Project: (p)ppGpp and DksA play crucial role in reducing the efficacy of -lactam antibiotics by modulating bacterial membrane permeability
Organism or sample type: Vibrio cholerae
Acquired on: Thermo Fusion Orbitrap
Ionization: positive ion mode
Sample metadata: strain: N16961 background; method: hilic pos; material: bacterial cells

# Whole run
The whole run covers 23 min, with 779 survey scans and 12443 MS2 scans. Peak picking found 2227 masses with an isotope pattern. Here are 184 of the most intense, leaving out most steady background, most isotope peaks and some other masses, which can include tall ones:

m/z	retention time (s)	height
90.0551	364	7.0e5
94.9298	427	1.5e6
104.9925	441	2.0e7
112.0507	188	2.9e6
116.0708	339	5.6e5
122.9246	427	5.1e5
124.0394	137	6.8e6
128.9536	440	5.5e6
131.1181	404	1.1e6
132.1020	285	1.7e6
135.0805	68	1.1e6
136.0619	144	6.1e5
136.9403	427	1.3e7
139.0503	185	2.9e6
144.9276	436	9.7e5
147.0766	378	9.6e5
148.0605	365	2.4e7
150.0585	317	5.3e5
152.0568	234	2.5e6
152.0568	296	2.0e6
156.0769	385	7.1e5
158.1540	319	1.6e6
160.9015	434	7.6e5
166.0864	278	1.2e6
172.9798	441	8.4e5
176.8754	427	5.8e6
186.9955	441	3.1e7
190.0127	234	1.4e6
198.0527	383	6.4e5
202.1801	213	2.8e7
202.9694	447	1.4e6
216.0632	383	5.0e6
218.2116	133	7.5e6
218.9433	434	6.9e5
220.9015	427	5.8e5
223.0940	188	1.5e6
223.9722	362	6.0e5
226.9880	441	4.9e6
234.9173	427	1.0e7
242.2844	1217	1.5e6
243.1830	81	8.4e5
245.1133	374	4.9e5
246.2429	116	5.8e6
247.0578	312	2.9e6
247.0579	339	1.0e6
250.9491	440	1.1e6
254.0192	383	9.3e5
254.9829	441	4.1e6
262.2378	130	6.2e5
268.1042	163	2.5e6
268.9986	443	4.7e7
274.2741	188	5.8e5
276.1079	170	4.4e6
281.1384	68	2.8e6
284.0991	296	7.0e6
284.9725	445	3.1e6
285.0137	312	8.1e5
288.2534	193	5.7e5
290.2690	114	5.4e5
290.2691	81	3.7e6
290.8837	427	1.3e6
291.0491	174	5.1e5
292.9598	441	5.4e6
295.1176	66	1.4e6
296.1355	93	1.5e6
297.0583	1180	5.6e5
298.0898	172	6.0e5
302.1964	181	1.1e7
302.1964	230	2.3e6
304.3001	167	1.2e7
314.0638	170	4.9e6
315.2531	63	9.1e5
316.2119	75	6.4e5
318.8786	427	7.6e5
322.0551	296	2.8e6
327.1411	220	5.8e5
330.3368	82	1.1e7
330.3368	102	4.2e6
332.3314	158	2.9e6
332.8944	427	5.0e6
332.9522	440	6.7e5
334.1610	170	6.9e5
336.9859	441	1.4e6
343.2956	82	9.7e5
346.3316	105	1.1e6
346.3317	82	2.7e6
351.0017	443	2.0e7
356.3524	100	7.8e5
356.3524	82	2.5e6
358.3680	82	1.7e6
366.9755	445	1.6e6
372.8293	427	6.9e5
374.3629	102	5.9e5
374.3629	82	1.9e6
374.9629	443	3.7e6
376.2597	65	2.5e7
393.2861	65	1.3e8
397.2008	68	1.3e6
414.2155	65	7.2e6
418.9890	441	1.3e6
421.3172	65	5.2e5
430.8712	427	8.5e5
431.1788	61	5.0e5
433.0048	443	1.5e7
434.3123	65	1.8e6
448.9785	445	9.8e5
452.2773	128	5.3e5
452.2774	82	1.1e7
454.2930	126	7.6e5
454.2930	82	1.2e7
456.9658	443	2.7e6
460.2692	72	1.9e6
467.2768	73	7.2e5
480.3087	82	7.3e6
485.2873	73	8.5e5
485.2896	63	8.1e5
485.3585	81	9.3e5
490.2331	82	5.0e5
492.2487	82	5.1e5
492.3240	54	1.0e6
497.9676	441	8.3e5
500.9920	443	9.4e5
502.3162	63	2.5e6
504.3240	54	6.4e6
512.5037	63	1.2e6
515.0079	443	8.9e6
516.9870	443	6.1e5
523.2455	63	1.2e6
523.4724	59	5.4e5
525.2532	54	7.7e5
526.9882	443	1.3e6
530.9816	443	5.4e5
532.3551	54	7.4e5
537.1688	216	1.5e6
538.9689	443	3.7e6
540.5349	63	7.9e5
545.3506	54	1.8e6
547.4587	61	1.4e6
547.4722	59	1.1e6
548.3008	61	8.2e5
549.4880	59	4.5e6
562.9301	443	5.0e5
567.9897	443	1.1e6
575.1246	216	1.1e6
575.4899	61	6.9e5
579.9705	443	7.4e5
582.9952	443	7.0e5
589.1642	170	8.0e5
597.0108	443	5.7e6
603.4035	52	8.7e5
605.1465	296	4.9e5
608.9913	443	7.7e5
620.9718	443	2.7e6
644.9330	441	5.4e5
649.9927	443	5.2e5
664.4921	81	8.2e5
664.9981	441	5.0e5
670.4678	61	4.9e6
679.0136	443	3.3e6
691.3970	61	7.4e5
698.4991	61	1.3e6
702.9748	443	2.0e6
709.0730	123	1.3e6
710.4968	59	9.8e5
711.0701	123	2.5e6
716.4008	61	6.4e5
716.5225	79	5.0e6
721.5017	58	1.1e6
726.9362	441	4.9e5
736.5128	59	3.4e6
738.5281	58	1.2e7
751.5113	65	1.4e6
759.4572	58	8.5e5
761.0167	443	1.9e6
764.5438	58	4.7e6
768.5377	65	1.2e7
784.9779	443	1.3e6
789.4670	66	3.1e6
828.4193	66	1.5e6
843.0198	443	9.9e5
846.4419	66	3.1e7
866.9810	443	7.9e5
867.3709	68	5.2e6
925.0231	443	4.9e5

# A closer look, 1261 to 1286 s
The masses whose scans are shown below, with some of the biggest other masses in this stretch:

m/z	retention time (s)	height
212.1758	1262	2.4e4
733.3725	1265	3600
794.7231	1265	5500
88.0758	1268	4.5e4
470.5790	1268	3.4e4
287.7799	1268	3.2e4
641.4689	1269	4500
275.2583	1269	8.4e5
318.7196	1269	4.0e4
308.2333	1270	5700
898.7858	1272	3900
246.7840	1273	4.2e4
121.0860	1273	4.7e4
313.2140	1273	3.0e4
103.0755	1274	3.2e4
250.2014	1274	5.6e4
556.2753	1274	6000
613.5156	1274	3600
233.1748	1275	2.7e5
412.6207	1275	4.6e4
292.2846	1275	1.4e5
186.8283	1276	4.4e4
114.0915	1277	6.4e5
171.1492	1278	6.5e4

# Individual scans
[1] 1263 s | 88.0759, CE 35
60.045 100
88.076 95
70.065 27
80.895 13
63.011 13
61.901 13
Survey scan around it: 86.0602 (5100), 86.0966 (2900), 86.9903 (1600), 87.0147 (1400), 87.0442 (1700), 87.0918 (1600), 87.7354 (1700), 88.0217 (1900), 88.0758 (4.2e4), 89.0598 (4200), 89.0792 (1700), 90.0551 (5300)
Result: C4H10NO+; most likely C4H9NO as [M+H]+. No structure assigned. Confidence 0.83.
Fragment ions:
- m/z 88.076 C4H10NO+ precursor
- m/z 70.065 C4H8N+ (loss of H2O)
- m/z 60.045 C2H6NO+ (loss of C2H4)

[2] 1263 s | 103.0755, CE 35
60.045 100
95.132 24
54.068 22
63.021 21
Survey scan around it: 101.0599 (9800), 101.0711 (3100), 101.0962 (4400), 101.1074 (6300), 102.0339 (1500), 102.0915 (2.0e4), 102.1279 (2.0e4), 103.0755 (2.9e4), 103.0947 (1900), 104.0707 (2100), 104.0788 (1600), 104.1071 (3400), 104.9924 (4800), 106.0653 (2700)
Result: C5H11O2+; most likely C5H10O2 as [M+H]+. No structure assigned. Much of the strong signal is not assigned to this ion.

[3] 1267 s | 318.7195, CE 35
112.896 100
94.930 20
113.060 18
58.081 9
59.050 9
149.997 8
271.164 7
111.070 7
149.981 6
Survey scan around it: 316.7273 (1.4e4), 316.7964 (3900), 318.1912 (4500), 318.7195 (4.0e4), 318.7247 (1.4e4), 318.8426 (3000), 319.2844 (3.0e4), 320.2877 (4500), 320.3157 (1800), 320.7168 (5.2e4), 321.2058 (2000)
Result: Likely inorganic or metal-containing ion. Confidence 0.80. The spectrum may be mixed.

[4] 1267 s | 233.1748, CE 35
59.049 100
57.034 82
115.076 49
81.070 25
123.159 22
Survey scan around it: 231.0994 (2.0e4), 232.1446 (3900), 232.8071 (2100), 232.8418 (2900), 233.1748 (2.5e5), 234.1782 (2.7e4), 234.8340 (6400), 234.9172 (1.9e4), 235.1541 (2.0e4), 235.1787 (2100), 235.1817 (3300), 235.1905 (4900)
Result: The ion is C12H25O4+. Confidence 0.95.
Fragment ions:
- m/z 115.076 C6H11O2+ (loss of C6H14O2)
- m/z 81.070 C6H9+
- m/z 59.049 C3H7O+ (loss of C9H18O3)
- m/z 57.034 C3H5O+ (loss of C9H20O3)
Chance of each structure for C12H24O4 [M+H]+:
- 2-(2-propan-2-yloxypropoxy)propyl propanoate, CCC(=O)OCC(C)OCC(C)OC(C)C: 10%
- CCC(O)C(C)C(=O)OCCCCC(C)O (in silico): 7%
- 1,5,9,13-tetraoxacyclohexadecane, C1COCCCOCCCOCCCOC1: 7%
- 1-(1-propoxypropan-2-yloxy)propan-2-yl propanoate, CCCOCC(C)OCC(C)OC(=O)CC (in silico): 3%
- something else: 73%

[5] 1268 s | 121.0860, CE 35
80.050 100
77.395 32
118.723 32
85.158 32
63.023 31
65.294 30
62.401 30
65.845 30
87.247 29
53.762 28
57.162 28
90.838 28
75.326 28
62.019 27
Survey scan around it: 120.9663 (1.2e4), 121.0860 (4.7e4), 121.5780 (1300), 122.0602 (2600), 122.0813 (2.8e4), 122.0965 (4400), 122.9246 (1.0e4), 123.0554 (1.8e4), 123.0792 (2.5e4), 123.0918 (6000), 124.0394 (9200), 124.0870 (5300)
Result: Ion formula probably C5H13O3+. Much of the strong signal is not assigned to this ion.

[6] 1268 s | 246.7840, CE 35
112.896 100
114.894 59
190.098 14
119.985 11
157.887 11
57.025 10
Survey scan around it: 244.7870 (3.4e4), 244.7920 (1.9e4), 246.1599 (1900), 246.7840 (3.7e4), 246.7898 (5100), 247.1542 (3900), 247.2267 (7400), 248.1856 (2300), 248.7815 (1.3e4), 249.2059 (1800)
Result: Likely inorganic or metal-containing ion. A better scan would help confirm this. Confidence 0.78.

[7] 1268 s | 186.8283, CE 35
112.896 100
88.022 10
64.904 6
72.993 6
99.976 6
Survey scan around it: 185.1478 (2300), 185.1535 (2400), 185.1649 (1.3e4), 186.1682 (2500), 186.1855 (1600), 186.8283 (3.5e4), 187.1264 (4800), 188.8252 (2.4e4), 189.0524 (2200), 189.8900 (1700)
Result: Likely inorganic or metal-containing ion. A better scan would help confirm this. Confidence 0.78.

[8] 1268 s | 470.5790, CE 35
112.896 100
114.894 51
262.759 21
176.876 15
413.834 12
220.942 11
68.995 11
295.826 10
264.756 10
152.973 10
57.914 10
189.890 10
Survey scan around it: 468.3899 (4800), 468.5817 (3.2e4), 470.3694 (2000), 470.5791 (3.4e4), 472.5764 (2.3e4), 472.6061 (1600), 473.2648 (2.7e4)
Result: Likely inorganic or metal-containing ion. Confidence 0.80.

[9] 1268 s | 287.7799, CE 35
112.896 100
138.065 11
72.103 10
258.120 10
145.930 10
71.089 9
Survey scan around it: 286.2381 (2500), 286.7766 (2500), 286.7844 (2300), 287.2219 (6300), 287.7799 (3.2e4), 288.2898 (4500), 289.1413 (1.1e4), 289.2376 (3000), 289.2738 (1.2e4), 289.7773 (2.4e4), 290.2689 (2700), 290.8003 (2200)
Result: Likely inorganic or metal-containing ion. A better scan would help confirm this. Confidence 0.78.

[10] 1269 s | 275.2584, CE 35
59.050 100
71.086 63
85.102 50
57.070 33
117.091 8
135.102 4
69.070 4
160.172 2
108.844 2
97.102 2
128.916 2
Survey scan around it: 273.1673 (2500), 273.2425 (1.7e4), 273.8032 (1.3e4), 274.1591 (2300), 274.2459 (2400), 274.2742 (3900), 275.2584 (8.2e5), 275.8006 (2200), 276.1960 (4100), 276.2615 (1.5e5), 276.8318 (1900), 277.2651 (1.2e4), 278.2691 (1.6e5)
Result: C16H35O3+; most likely C16H34O3 as [M+H]+. No structure assigned. Confidence 0.99.
Fragment ions:
- m/z 135.102 C6H15O3+ (loss of C10H20)
- m/z 117.091 C6H13O2+ (loss of C10H22O)
- m/z 85.102 C6H13+ (loss of C10H22O3)
- m/z 71.086 C5H11+
- m/z 69.070 C5H9+
- m/z 59.050 C3H7O+
- m/z 57.070 C4H9+
Chance of each structure for C16H34O3 [M+H]+:
- 1-(1-decoxypropan-2-yloxy)propan-2-ol, CCCCCCCCCCOCC(C)OCC(C)O: 11%
- CC(C)CCCC(C)CCOCC(C)OCC(C)O (in silico): 8%
- something else: 81%

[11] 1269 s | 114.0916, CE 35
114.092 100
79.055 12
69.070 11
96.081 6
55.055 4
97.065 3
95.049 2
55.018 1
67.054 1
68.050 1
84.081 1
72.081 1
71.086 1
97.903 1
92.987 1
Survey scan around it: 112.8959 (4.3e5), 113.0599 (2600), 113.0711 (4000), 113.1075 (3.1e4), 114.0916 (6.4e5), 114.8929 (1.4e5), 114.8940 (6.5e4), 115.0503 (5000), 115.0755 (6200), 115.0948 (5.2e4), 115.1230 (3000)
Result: The ion is C6H12NO+. Confidence 1.00.
Fragment ions:
- m/z 114.092 C6H12NO+ precursor
- m/z 97.065 C6H9O+ (loss of NH3)
- m/z 96.081 C6H10N+ (loss of H2O)
- m/z 84.081 C5H10N+ (loss of CH2O)
- m/z 79.055 C6H7+ (loss of H2O + NH3)
- m/z 72.081 C4H10N+ (loss of C2H2O)
- m/z 71.086 C5H11+ (loss of HNCO)
- m/z 69.070 C5H9+ (loss of CH3NO)
- m/z 68.050 C4H6N+ (loss of C2H6O)
- m/z 67.054 C5H7+ (loss of CH5NO)
- m/z 55.055 C4H7+ (loss of C2H5NO)
- m/z 55.018 C3H3O+ (loss of C3H9N)

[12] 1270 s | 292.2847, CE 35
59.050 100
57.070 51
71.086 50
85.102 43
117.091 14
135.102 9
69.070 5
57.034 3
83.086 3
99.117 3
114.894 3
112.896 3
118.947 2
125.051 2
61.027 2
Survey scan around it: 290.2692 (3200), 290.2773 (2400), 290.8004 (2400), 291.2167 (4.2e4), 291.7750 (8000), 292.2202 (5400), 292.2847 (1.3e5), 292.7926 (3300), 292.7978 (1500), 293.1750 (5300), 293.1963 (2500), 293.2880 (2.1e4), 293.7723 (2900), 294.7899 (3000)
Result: C16H38NO3+; most likely C16H34O3 as [M+NH4]+. No structure assigned. Confidence 0.95.
Fragment ions:
- m/z 135.102 C6H15O3+ (loss of C10H23N)
- m/z 117.091 C6H13O2+
- m/z 85.102 C6H13+
- m/z 71.086 C5H11+
- m/z 69.070 C5H9+
- m/z 59.050 C3H7O+
- m/z 57.070 C4H9+

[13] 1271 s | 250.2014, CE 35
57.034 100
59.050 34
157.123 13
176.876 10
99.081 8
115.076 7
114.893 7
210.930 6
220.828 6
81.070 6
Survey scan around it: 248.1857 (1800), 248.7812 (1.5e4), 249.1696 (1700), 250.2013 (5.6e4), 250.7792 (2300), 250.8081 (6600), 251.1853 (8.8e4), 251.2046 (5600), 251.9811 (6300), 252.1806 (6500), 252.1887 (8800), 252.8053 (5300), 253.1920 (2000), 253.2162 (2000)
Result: Ion formula probably C12H28NO4+. Confidence 0.67.
Fragment ions:
- m/z 157.123 C9H17O2+
- m/z 115.076 C6H11O2+
- m/z 99.081 C6H11O+
- m/z 81.070 C6H9+
- m/z 59.050 C3H7O+ (loss of C9H21NO3)
- m/z 57.034 C3H5O+
Chance of each structure for C12H24O4 [M+NH4]+:
- C=CCOCC(C)OCC(C)OCC(C)O: 31%
- 2-[2-(2-prop-2-enoxypropoxy)propoxy]propan-1-ol, C=CCOC(C)COC(C)COC(C)CO: 5%
- something else: 64%

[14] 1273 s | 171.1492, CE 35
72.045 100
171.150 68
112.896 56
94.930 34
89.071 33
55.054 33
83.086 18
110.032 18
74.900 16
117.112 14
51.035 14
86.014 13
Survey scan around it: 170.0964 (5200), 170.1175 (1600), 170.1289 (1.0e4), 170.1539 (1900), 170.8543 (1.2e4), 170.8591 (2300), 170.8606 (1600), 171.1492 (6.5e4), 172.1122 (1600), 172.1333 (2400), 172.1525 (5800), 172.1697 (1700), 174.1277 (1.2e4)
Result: C9H19N2O+; most likely C9H18N2O as [M+H]+. No structure assigned. A better scan would help confirm this. Confidence 0.90.
Fragment ions:
- m/z 171.150 C9H19N2O+ precursor
- m/z 89.071 C3H9N2O+ (loss of C6H10)
- m/z 83.086 C6H11+ (loss of C3H8N2O)
- m/z 72.045 C3H6NO+ (loss of C6H13N)
- m/z 55.054 C4H7+ (loss of C5H12N2O)
Chance of each structure for C9H18N2O [M+H]+:
- 3-Cyclohexyl-1,1-dimethylurea, CN(C)C(=O)NC1CCCCC1: 37%
- N,N,4,4,6-pentamethyl-5,6-dihydro-1,3-oxazin-2-amine, CC1CC(C)(C)N=C(N(C)C)O1: 6%
- something else: 57%

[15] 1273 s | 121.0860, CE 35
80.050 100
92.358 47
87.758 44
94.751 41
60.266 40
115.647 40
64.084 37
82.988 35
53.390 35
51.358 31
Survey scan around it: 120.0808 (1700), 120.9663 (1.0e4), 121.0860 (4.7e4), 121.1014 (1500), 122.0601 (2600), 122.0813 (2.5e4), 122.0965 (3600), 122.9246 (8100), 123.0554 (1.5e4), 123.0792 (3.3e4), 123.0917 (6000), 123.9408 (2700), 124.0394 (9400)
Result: Ion formula probably C5H13O3+. Much of the strong signal is not assigned to this ion.

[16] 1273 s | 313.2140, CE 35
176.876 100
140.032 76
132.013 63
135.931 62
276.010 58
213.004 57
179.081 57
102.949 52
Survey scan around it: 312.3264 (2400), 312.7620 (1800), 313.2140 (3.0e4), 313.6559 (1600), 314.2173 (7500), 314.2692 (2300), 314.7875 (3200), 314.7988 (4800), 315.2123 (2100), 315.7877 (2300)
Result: The ion is C16H34KO3+. This ion alone may not settle the call. Much of the strong signal is not assigned to this ion.

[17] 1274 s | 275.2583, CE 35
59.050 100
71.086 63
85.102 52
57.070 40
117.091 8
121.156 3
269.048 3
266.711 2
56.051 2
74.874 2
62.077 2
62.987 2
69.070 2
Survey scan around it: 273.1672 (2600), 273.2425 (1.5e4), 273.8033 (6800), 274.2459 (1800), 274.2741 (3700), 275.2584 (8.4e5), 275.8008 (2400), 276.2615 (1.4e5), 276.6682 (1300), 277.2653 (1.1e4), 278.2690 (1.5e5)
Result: C16H35O3+; most likely C16H34O3 as [M+H]+. No structure assigned. Confidence 0.99.
Fragment ions:
- m/z 117.091 C6H13O2+ (loss of C10H22O)
- m/z 85.102 C6H13+ (loss of C10H22O3)
- m/z 71.086 C5H11+
- m/z 59.050 C3H7O+
- m/z 57.070 C4H9+
Chance of each structure for C16H34O3 [M+H]+:
- 1-(1-decoxypropan-2-yloxy)propan-2-ol, CCCCCCCCCCOCC(C)OCC(C)O: 11%
- CC(C)CCCC(C)CCOCC(C)OCC(C)O (in silico): 8%
- something else: 81%

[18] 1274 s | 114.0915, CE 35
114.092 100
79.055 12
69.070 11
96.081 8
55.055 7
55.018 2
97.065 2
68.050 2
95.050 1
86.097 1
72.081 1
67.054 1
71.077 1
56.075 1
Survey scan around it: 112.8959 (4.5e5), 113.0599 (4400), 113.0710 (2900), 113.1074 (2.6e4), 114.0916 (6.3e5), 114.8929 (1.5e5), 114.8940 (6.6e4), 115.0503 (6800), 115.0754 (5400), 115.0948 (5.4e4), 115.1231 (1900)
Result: The ion is C6H12NO+. Confidence 1.00.
Fragment ions:
- m/z 114.092 C6H12NO+ precursor
- m/z 97.065 C6H9O+ (loss of NH3)
- m/z 96.081 C6H10N+ (loss of H2O)
- m/z 86.097 C5H12N+ (loss of CO)
- m/z 79.055 C6H7+ (loss of H2O + NH3)
- m/z 72.081 C4H10N+ (loss of C2H2O)
- m/z 69.070 C5H9+ (loss of CH3NO)
- m/z 68.050 C4H6N+ (loss of C2H6O)
- m/z 67.054 C5H7+ (loss of CH5NO)
- m/z 55.055 C4H7+ (loss of C2H5NO)
- m/z 55.018 C3H3O+ (loss of C3H9N)

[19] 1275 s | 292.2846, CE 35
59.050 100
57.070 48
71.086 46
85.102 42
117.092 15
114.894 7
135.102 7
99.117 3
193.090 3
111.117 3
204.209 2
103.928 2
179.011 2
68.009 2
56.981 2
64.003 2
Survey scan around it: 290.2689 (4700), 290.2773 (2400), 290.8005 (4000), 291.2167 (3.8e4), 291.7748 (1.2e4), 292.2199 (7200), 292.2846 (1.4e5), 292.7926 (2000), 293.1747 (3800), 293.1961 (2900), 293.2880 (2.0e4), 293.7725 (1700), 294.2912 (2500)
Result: C16H38NO3+; most likely C16H34O3 as [M+NH4]+. No structure assigned. Confidence 0.95.
Fragment ions:
- m/z 135.102 C6H15O3+ (loss of C10H23N)
- m/z 117.092 C6H13O2+
- m/z 85.102 C6H13+
- m/z 71.086 C5H11+
- m/z 59.050 C3H7O+
- m/z 57.070 C4H9+

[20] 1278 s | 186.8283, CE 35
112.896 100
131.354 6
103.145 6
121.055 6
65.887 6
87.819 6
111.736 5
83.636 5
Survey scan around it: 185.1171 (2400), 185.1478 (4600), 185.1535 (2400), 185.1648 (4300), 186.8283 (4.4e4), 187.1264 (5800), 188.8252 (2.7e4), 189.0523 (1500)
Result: Likely inorganic or metal-containing ion. A better scan would help confirm this. Confidence 0.78.

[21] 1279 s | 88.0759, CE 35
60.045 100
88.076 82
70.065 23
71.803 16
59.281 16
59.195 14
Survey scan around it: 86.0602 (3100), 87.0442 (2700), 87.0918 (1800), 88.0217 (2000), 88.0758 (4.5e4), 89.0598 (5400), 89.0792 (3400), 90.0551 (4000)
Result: C4H10NO+; most likely C4H9NO as [M+H]+. No structure assigned. Confidence 0.97.
Fragment ions:
- m/z 88.076 C4H10NO+ precursor
- m/z 70.065 C4H8N+ (loss of H2O)
- m/z 60.045 C2H6NO+ (loss of C2H4)
Chance of each structure for C4H9NO [M+H]+:
- N-ethylacetamide, CCNC(C)=O: 41%
- something else: 59%

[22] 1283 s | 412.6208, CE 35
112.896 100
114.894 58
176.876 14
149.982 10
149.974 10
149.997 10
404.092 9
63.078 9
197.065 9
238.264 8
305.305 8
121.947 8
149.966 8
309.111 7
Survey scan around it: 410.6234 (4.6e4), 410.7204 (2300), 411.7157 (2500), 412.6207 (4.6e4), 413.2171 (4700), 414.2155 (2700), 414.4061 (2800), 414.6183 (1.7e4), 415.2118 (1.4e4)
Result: Likely inorganic or metal-containing ion. A better scan would help confirm this. Confidence 0.78.

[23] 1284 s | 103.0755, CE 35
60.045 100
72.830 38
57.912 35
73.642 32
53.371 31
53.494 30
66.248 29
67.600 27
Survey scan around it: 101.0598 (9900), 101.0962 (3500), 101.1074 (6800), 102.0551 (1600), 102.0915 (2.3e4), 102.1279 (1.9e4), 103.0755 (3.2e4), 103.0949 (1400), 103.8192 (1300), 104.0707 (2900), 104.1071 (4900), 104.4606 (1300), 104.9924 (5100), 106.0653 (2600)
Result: The ion is C5H11O2+. A better scan would help confirm this. Much of the strong signal is not assigned to this ion.

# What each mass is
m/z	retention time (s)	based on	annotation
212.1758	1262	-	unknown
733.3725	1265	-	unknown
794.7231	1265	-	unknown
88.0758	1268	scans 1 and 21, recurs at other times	probably C4H9NO [M+H]+ (perhaps background, or a peak's tail)
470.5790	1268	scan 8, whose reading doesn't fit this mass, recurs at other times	unknown (perhaps background, or a peak's tail)
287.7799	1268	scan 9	probably an inorganic or metal-containing ion
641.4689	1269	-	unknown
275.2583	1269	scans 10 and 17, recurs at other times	probably C16H34O3 [M+H]+ (perhaps background, or a peak's tail)
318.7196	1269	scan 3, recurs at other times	probably an inorganic or metal-containing ion (perhaps background, or a peak's tail)
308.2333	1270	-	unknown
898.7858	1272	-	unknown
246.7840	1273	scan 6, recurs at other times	probably an inorganic or metal-containing ion (perhaps background, or a peak's tail)
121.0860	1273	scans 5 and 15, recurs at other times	tentatively C5H13O3+ (the spectrum may be mixed) (perhaps background, or a peak's tail)
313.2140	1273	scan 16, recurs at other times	probably C16H34KO3+ (the spectrum may be mixed) (perhaps background, or a peak's tail)
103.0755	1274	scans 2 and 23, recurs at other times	probably C5H10O2 [M+H]+ (the spectrum may be mixed) (perhaps background, or a peak's tail)
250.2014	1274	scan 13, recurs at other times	tentatively C12H28NO4+ (perhaps background, or a peak's tail)
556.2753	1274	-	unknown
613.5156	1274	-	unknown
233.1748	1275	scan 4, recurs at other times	C12H25O4+ (perhaps background, or a peak's tail)
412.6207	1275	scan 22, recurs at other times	probably an inorganic or metal-containing ion (perhaps background, or a peak's tail)
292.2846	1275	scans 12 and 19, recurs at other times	probably C16H34O3 [M+NH4]+ (perhaps background, or a peak's tail)
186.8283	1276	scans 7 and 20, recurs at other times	probably an inorganic or metal-containing ion (perhaps background, or a peak's tail)
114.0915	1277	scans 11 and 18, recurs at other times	C6H12NO+ (perhaps background, or a peak's tail)
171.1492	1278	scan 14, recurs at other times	probably C9H18N2O [M+H]+ (perhaps background, or a peak's tail)